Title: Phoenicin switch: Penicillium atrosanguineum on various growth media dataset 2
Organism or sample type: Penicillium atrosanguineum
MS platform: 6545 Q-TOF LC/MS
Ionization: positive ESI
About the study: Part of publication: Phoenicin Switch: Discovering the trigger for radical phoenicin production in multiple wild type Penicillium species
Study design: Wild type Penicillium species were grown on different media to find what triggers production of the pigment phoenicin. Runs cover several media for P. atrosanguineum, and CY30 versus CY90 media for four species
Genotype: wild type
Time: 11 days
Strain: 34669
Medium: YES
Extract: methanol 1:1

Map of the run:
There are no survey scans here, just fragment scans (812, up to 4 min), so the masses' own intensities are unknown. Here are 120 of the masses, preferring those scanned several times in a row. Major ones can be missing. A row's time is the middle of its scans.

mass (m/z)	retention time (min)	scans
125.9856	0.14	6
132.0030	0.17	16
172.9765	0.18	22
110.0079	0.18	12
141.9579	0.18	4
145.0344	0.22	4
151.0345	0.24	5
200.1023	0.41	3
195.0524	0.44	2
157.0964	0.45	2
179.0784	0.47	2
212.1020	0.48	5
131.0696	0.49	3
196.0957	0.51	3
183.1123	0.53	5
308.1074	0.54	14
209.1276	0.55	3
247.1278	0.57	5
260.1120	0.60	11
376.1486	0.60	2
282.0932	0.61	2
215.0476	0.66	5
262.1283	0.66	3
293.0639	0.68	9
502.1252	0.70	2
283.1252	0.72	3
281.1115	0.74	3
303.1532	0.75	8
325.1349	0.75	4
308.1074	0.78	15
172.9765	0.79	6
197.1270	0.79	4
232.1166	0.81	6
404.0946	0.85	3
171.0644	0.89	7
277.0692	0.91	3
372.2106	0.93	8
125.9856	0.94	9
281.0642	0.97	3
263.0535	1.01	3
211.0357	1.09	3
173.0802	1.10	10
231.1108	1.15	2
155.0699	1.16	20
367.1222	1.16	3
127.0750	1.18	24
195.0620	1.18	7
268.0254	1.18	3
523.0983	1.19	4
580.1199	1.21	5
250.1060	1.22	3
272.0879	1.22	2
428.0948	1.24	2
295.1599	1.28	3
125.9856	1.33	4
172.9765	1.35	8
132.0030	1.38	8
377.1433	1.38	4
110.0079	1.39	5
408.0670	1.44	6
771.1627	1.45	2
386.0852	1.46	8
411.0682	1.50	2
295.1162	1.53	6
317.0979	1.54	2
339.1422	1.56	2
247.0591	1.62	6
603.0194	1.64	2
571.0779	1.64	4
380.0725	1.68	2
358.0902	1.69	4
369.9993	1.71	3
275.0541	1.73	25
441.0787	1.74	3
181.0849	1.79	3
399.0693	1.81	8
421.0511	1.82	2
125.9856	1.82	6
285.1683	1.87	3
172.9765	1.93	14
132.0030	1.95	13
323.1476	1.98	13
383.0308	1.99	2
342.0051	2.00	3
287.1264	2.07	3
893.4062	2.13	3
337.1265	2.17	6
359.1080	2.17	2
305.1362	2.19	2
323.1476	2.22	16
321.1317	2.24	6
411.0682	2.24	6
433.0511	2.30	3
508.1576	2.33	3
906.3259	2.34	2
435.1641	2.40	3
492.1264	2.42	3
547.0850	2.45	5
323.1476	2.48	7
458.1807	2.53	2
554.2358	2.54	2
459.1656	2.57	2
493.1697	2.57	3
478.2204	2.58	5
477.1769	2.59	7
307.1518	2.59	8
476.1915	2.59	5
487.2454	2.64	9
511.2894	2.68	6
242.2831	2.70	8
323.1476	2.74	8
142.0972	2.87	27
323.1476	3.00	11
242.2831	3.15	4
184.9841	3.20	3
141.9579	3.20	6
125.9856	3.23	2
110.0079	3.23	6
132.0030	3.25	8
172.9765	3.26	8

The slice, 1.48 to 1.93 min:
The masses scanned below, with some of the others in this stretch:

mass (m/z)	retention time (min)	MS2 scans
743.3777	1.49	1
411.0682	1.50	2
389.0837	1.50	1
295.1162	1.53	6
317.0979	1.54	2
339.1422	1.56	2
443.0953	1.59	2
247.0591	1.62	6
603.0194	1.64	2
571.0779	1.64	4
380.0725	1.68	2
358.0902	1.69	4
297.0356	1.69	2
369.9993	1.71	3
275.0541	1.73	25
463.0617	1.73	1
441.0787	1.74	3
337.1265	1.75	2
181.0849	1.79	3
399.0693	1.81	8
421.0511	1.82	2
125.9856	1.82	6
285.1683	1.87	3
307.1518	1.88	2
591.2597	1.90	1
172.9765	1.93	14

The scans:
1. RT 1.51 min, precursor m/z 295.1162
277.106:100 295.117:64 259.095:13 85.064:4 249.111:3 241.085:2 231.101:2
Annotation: Ion C15H19O6+, likely [M+H]+ of C15H18O6; structure open.
Peak formulas, by exact mass: 295.117 C15H19O6+ (precursor); 277.106 C15H17O5+; 259.095 C15H15O4+; 85.064 C5H9O+

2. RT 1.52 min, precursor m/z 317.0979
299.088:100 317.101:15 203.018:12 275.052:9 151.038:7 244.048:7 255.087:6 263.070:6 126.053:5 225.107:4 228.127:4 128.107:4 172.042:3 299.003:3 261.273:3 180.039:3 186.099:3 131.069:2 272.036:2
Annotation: Comes out with scan 1, and the two masses fit one molecule, C15H18O6, as [M+H]+ there and [M+Na]+ here. That would make the ion C15H18NaO6+.
Peak formulas, by exact mass: 317.101 C15H18NaO6+ (precursor); 299.088 C15H16NaO5+; 275.052 C12H12NaO6+; 255.087 C12H15O6+; 151.038 C8H7O3+

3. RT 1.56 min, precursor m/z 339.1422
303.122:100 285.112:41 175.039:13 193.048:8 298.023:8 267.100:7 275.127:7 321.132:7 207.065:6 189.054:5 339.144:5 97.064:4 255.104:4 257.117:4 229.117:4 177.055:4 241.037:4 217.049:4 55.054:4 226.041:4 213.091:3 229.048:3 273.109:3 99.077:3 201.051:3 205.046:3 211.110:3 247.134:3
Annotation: Ion C17H23O7+, likely [M+H]+ of C17H22O7; structure open.
Peak formulas, by exact mass: 339.144 C17H23O7+ (precursor); 321.132 C17H21O6+; 303.122 C17H19O5+; 285.112 C17H17O4+; 275.127 C16H19O4+; 267.100 C17H15O3+; 257.117 C16H17O3+; 255.104 C16H15O3+; 207.065 C11H11O4+; 193.048 C10H9O4+; 189.054 C11H9O3+; 175.039 C10H7O3+; 97.064 C6H9O+

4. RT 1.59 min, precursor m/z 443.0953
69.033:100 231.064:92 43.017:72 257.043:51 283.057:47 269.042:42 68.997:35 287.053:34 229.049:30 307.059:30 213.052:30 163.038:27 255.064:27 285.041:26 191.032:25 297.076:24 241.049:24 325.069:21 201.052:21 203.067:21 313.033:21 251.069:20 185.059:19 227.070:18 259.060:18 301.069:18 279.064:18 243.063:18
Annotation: Ion C22H19O10+, likely [M+H]+ of C22H18O10; structure open.
Peak formulas, by exact mass: 325.069 C18H13O6+; 313.033 C16H9O7+; 307.059 C18H11O5+; 301.069 C16H13O6+; 297.076 C17H13O5+; 287.053 C15H11O6+; 285.041 C15H9O6+; 283.057 C16H11O5+; 279.064 C17H11O4+; 269.042 C15H9O5+; 259.060 C14H11O5+; 257.043 C14H9O5+; 255.064 C15H11O4+; 251.069 C16H11O3+; 243.063 C14H11O4+; 241.049 C14H9O4+; 231.064 C13H11O4+; 229.049 C13H9O4+; 227.070 C14H11O3+; 213.052 C13H9O3+; 203.067 C12H11O3+; 201.052 C12H9O3+; 191.032 C10H7O4+; 185.059 C12H9O2+; 163.038 C9H7O3+; 69.033 C4H5O+; 68.997 C3HO2+; 43.017 C2H3O+

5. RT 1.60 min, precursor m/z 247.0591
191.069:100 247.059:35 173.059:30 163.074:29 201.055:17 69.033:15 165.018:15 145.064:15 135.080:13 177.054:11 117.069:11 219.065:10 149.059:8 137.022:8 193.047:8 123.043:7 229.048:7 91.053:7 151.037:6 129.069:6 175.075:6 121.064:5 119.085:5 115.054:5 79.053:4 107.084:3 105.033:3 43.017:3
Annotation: Ion C13H11O5+, likely [M+H]+ of C13H10O5; structure open.
Peak formulas, by exact mass: 247.059 C13H11O5+ (precursor); 229.048 C13H9O4+; 219.065 C12H11O4+; 201.055 C12H9O3+; 193.047 C10H9O4+; 191.069 C11H11O3+; 177.054 C10H9O3+; 175.075 C11H11O2+; 173.059 C11H9O2+; 165.018 C8H5O4+; 163.074 C10H11O2+; 151.037 C8H7O3+; 149.059 C9H9O2+; 145.064 C10H9O+; 137.022 C7H5O3+; 129.069 C10H9+; 123.043 C7H7O2+; 117.069 C9H9+; 115.054 C9H7+; 91.053 C7H7+; 79.053 C6H7+; 69.033 C4H5O+

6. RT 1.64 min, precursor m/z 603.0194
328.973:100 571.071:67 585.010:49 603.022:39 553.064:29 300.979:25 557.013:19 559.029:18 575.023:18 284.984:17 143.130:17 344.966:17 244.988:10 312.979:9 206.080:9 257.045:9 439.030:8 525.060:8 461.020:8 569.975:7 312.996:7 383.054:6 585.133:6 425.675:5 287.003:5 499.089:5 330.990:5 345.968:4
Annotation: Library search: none. No confident formula. Neutral losses: H2O to 585.010, CO to 575.023, CO2 to 559.029, CH2O2 to 557.013.

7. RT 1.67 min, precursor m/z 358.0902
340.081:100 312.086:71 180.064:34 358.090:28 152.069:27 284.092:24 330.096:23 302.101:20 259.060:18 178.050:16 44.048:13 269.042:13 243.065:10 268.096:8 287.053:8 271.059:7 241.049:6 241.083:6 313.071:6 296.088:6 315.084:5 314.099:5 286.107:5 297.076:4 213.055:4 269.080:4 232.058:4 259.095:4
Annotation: Ion C18H16NO7+, likely [M+H]+ of C18H15NO7; structure open.
Peak formulas, by exact mass: 358.090 C18H16NO7+ (precursor); 340.081 C18H14NO6+; 330.096 C17H16NO6+; 315.084 C17H15O6+; 314.099 C17H16NO5+; 313.071 C17H13O6+; 312.086 C17H14NO5+; 302.101 C16H16NO5+; 297.076 C17H13O5+; 287.053 C15H11O6+; 286.107 C16H16NO4+; 284.092 C16H14NO4+; 271.059 C15H11O5+; 269.080 C16H13O4+; 269.042 C15H9O5+; 268.096 C16H14NO3+; 259.095 C15H15O4+; 259.060 C14H11O5+; 243.065 C14H11O4+; 241.083 C15H13O3+; 241.049 C14H9O4+; 213.055 C13H9O3+; 180.064 C9H10NO3+; 178.050 C9H8NO3+; 152.069 C8H10NO2+; 44.048 C2H6N+

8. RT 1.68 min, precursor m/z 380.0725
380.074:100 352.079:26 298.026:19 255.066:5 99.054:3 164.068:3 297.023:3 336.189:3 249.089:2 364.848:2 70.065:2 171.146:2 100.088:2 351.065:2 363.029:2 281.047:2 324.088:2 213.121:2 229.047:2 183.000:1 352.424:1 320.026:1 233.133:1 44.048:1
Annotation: Comes out with scan 7, and the two masses fit one molecule, C18H15NO7, as [M+H]+ there and [M+Na]+ here. That would make the ion C18H15NNaO7+.
Peak formulas, by exact mass: 380.074 C18H15NNaO7+ (precursor); 352.079 C17H15NNaO6+; 255.066 C15H11O4+; 70.065 C4H8N+

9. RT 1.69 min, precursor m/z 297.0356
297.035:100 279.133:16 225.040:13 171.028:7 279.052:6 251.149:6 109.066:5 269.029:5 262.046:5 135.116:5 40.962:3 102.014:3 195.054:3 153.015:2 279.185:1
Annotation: Best ion formula, uncertain: C14H10NaO6+. Another ion of the same compound would help confirm this.

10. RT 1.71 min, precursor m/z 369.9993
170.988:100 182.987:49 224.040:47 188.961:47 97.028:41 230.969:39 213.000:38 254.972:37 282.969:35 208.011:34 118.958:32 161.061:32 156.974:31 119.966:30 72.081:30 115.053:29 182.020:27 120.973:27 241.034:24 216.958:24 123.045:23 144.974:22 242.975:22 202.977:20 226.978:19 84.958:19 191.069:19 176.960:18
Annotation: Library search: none. No confident formula. Fragments with one fitting formula: 72.081 C4H10N+.

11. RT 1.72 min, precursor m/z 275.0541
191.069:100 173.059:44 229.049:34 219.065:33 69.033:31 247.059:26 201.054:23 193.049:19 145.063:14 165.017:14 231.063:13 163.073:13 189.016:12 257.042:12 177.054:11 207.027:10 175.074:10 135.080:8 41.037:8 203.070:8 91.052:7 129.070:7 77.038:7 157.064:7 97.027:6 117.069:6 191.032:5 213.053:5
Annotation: Likely metal adduct ion.

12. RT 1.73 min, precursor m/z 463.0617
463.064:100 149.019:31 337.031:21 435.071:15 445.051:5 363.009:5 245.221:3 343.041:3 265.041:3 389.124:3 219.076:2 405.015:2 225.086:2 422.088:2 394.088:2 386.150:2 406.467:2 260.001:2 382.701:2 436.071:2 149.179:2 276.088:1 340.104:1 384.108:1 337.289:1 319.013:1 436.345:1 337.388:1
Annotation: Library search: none. Ranked ion formulas (unconfirmed): C19H15N2O12+ 0.52. Under C19H15N2O12+: fragment formulas: 445.051 C19H13N2O11+, 435.071 C18H15N2O11+, 405.015 C16H9N2O11+, 260.001 C8H6NO9+, 219.076 C11H11N2O3+, 149.019 C3H5N2O5+. Neutral losses: H2O to 445.051.

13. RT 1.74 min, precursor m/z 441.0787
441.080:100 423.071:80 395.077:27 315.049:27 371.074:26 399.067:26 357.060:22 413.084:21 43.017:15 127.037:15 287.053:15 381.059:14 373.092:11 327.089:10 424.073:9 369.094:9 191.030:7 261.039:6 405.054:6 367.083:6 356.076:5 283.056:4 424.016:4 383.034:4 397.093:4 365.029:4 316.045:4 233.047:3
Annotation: Best ion formula, uncertain: C22H17O10+.
Peak formulas, by exact mass: 441.080 C22H17O10+ (precursor); 423.071 C22H15O9+; 413.084 C21H17O9+; 399.067 C20H15O9+; 397.093 C21H17O8+; 395.077 C21H15O8+; 383.034 C19H11O9+; 381.059 C20H13O8+; 371.074 C19H15O8+; 369.094 C20H17O7+; 367.083 C20H15O7+; 357.060 C18H13O8+; 327.089 C18H15O6+; 315.049 C16H11O7+; 287.053 C15H11O6+; 261.039 C13H9O6+; 127.037 C6H7O3+; 43.017 C2H3O+

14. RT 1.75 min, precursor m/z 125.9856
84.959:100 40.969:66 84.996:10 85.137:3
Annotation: Reads as calcium adduct ion (CaC3H4NO2+). This scan alone may not settle the call.

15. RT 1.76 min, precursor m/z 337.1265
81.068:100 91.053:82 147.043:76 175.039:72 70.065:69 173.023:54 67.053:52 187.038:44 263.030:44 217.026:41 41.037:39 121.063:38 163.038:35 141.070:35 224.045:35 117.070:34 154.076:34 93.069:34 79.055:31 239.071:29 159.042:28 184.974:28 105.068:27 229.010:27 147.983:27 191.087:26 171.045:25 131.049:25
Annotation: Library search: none. No confident formula. Fragments with one fitting formula: 79.055 C6H7+, 70.065 C4H8N+, 41.037 C3H5+.

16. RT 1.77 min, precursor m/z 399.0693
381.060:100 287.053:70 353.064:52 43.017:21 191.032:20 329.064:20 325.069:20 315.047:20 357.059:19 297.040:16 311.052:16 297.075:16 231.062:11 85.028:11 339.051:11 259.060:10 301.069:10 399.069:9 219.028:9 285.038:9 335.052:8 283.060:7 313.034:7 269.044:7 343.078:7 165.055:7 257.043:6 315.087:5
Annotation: Ion C20H15O9+, likely [M+H]+ of C20H14O9; structure open.
Peak formulas, by exact mass: 399.069 C20H15O9+ (precursor); 381.060 C20H13O8+; 357.059 C18H13O8+; 353.064 C19H13O7+; 343.078 C18H15O7+; 339.051 C18H11O7+; 335.052 C19H11O6+; 329.064 C17H13O7+; 325.069 C18H13O6+; 315.087 C17H15O6+; 315.047 C16H11O7+; 313.034 C16H9O7+; 311.052 C17H11O6+; 301.069 C16H13O6+; 297.075 C17H13O5+; 297.040 C16H9O6+; 287.053 C15H11O6+; 285.038 C15H9O6+; 283.060 C16H11O5+; 269.044 C15H9O5+; 259.060 C14H11O5+; 257.043 C14H9O5+; 231.062 C13H11O4+; 219.028 C11H7O5+; 191.032 C10H7O4+; 165.055 C9H9O3+; 85.028 C4H5O2+; 43.017 C2H3O+

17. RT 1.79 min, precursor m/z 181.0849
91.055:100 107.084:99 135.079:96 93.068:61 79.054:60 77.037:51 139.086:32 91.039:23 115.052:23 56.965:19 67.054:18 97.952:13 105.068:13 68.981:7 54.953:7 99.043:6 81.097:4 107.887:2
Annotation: Ion C10H13O3+, likely [M+H]+ of C10H12O3; structure open.
Candidates for C10H12O3 [M+H]+, with the chance of each: 0.10 2-methyl-4-oxatricyclo[5.2.1.02,6]decane-3,5-dione, CC12C(=O)OC(=O)C1C1CCC2C1; 0.90 other
Peak formulas, by exact mass: 135.079 C9H11O+; 107.084 C8H11+; 105.068 C8H9+; 99.043 C5H7O2+; 93.068 C7H9+; 91.055 C7H7+; 91.039 C3H7O3+; 79.054 C6H7+; 77.037 C6H5+; 67.054 C5H7+

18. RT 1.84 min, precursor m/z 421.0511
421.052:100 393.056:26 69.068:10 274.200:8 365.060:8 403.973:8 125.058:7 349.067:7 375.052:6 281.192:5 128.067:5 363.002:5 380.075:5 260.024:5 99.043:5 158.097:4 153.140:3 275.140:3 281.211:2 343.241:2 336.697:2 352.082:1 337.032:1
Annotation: Comes out with scan 16, and the two masses fit one molecule, C20H14O9, as [M+H]+ there and [M+Na]+ here. The ion is then C20H14NaO9+.

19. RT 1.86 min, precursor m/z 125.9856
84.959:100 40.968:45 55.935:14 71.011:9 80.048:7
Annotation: Likely inorganic or metal-containing ion.

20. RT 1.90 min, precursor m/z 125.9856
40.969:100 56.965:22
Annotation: Likely inorganic or metal-containing ion. This scan alone may not settle the call.

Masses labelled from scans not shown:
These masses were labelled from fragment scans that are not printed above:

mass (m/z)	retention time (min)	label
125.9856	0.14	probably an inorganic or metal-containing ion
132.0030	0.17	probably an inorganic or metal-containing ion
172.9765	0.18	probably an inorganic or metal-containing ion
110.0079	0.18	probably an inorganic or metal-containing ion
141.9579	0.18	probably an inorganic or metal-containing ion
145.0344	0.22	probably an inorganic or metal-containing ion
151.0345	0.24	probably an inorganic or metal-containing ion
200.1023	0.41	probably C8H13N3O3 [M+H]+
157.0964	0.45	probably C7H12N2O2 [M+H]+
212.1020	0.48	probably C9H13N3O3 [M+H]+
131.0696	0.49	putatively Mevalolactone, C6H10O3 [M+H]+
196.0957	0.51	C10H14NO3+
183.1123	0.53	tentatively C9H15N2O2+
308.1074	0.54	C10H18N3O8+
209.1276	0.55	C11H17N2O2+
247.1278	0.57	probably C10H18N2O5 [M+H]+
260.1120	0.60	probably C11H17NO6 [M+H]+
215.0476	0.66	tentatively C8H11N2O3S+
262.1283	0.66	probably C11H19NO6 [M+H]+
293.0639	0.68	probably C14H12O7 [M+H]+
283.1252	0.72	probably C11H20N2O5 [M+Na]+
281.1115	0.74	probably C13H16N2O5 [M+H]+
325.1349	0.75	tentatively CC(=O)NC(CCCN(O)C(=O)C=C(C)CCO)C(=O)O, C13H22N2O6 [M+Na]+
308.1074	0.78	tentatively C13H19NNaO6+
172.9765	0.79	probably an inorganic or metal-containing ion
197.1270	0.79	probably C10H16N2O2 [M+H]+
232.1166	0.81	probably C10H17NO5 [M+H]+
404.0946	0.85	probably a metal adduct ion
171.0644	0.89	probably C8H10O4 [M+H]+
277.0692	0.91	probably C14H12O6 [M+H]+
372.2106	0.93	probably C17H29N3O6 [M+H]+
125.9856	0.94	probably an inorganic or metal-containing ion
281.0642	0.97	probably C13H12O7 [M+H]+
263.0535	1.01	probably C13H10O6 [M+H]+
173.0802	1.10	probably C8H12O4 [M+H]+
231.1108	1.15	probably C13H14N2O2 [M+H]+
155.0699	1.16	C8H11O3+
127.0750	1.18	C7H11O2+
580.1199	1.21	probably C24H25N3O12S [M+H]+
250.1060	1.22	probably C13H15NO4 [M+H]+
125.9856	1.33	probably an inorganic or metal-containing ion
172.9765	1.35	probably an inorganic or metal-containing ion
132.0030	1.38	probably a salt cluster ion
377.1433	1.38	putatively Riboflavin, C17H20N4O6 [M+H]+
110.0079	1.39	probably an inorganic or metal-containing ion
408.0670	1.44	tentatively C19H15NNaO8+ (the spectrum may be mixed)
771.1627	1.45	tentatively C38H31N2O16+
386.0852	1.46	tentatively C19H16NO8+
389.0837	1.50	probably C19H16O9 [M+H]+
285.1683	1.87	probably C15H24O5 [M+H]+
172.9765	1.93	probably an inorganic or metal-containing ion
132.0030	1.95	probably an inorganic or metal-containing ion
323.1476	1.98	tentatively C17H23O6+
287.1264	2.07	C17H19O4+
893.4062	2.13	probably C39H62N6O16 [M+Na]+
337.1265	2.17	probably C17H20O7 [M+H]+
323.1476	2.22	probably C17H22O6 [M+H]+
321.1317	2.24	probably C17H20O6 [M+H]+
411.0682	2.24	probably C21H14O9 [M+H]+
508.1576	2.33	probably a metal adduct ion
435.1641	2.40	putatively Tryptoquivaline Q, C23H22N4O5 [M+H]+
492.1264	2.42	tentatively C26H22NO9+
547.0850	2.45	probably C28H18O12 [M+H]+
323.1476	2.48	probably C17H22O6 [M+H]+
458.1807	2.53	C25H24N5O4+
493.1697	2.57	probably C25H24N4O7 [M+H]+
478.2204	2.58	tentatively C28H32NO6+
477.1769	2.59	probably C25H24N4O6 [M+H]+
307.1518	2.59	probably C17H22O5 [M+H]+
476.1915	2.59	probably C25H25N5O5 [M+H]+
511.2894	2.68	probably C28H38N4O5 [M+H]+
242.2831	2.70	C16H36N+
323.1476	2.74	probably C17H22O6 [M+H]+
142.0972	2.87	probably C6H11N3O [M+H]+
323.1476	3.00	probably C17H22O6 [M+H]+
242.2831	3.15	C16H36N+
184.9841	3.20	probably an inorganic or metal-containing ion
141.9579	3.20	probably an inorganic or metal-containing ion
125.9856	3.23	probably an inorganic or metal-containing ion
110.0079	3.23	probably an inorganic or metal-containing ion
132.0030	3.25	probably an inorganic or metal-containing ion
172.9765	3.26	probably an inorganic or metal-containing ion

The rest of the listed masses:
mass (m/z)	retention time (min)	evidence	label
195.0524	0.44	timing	probably [M+K]+ of the molecule that gives 157.0964 (C7H12N2O2)
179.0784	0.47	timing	probably [M+Na]+ of the molecule that gives 157.0964 (C7H12N2O2)
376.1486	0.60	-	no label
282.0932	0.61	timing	probably [M+Na]+ of the molecule that gives 260.1120 (C11H17NO6)
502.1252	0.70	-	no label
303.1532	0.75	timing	probably [M+H]+ of the molecule that gives 325.1349 (tentatively CC(=O)NC(CCCN(O)C(=O)C=C(C)CCO)C(=O)O)
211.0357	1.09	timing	probably [M+K]+ of the molecule that gives 173.0802 (C8H12O4)
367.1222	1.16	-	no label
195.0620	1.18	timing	probably [M+Na]+ of the molecule that gives 173.0802 (C8H12O4)
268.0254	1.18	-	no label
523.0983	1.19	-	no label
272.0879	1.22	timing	probably [M+Na]+ of the molecule that gives 250.1060 (C13H15NO4)
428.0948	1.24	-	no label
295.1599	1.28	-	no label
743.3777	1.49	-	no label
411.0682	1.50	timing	probably [M+Na]+ of the molecule that gives 389.0837 (C19H16O9)
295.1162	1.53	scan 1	probably C15H18O6 [M+H]+
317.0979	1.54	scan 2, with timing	probably [M+Na]+ of the molecule that gives 295.1162 (C15H18O6)
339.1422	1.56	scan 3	probably C17H22O7 [M+H]+
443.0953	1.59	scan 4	probably C22H18O10 [M+H]+
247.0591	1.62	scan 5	probably C13H10O5 [M+H]+
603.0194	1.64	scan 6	no label
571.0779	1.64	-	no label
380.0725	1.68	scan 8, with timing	probably [M+Na]+ of the molecule that gives 358.0902 (C18H15NO7)
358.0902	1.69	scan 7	probably C18H15NO7 [M+H]+
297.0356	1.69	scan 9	tentatively C14H10NaO6+
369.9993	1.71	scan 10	no label
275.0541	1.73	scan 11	probably a metal adduct ion
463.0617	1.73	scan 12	no label
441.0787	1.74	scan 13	tentatively C22H17O10+
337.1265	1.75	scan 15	no label
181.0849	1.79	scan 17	probably C10H12O3 [M+H]+
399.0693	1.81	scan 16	probably C20H14O9 [M+H]+
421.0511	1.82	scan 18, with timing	probably [M+Na]+ of the molecule that gives 399.0693 (C20H14O9)
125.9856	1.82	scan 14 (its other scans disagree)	probably a calcium adduct ion
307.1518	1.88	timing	probably [M+Na]+ of the molecule that gives 285.1683 (C15H24O5)
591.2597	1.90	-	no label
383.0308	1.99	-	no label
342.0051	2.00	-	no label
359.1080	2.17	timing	probably [M+Na]+ of the molecule that gives 337.1265 (C17H20O7)
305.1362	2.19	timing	probably [M+H-H2O]+ of the molecule that gives 323.1476 (C17H22O6)
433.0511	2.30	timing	probably [M+Na]+ of the molecule that gives 411.0682 (C21H14O9)
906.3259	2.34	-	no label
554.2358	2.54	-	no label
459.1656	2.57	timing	probably [M+H-H2O]+ of the molecule that gives 477.1769 (C25H24N4O6)
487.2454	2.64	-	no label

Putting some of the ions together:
- At 0.45 min, 3 masses probably come from one molecule, C7H12N2O2: 157.0964 [M+H]+, 179.0784 [M+Na]+ and 195.0524 [M+K]+.
- At 0.60 min, 2 masses probably come from one molecule, C11H17NO6: 260.1120 [M+H]+ and 282.0932 [M+Na]+.
- At 0.75 min, 2 masses probably come from one molecule, tentatively CC(=O)NC(CCCN(O)C(=O)C=C(C)CCO)C(=O)O (C13H22N2O6): 325.1349 [M+Na]+ and 303.1532 [M+H]+.
- At 1.10 min, 3 masses probably come from one molecule, C8H12O4: 173.0802 [M+H]+, 195.0620 [M+Na]+ and 211.0357 [M+K]+.
- At 1.22 min, 2 masses probably come from one molecule, C13H15NO4: 250.1060 [M+H]+ and 272.0879 [M+Na]+.
- At 1.50 min, 2 masses probably come from one molecule, C19H16O9: 389.0837 [M+H]+ and 411.0682 [M+Na]+.
- At 1.53 min, 2 masses probably come from one molecule, C15H18O6: 295.1162 [M+H]+ and 317.0979 [M+Na]+.
- At 1.69 min, 2 masses probably come from one molecule, C18H15NO7: 358.0902 [M+H]+ and 380.0725 [M+Na]+.
- At 1.81 min, 2 masses probably come from one molecule, C20H14O9: 399.0693 [M+H]+ and 421.0511 [M+Na]+.
- At 1.87 min, 2 masses probably come from one molecule, C15H24O5: 285.1683 [M+H]+ and 307.1518 [M+Na]+.
- At 2.17 min, 2 masses probably come from one molecule, C17H20O7: 337.1265 [M+H]+ and 359.1080 [M+Na]+.
- At 2.22 min, 2 masses probably come from one molecule, C17H22O6: 323.1476 [M+H]+ and 305.1362 [M+H-H2O]+.
- At 2.24 min, 2 masses probably come from one molecule, C21H14O9: 411.0682 [M+H]+ and 433.0511 [M+Na]+.
- At 2.59 min, 2 masses probably come from one molecule, C25H24N4O6: 477.1769 [M+H]+ and 459.1656 [M+H-H2O]+.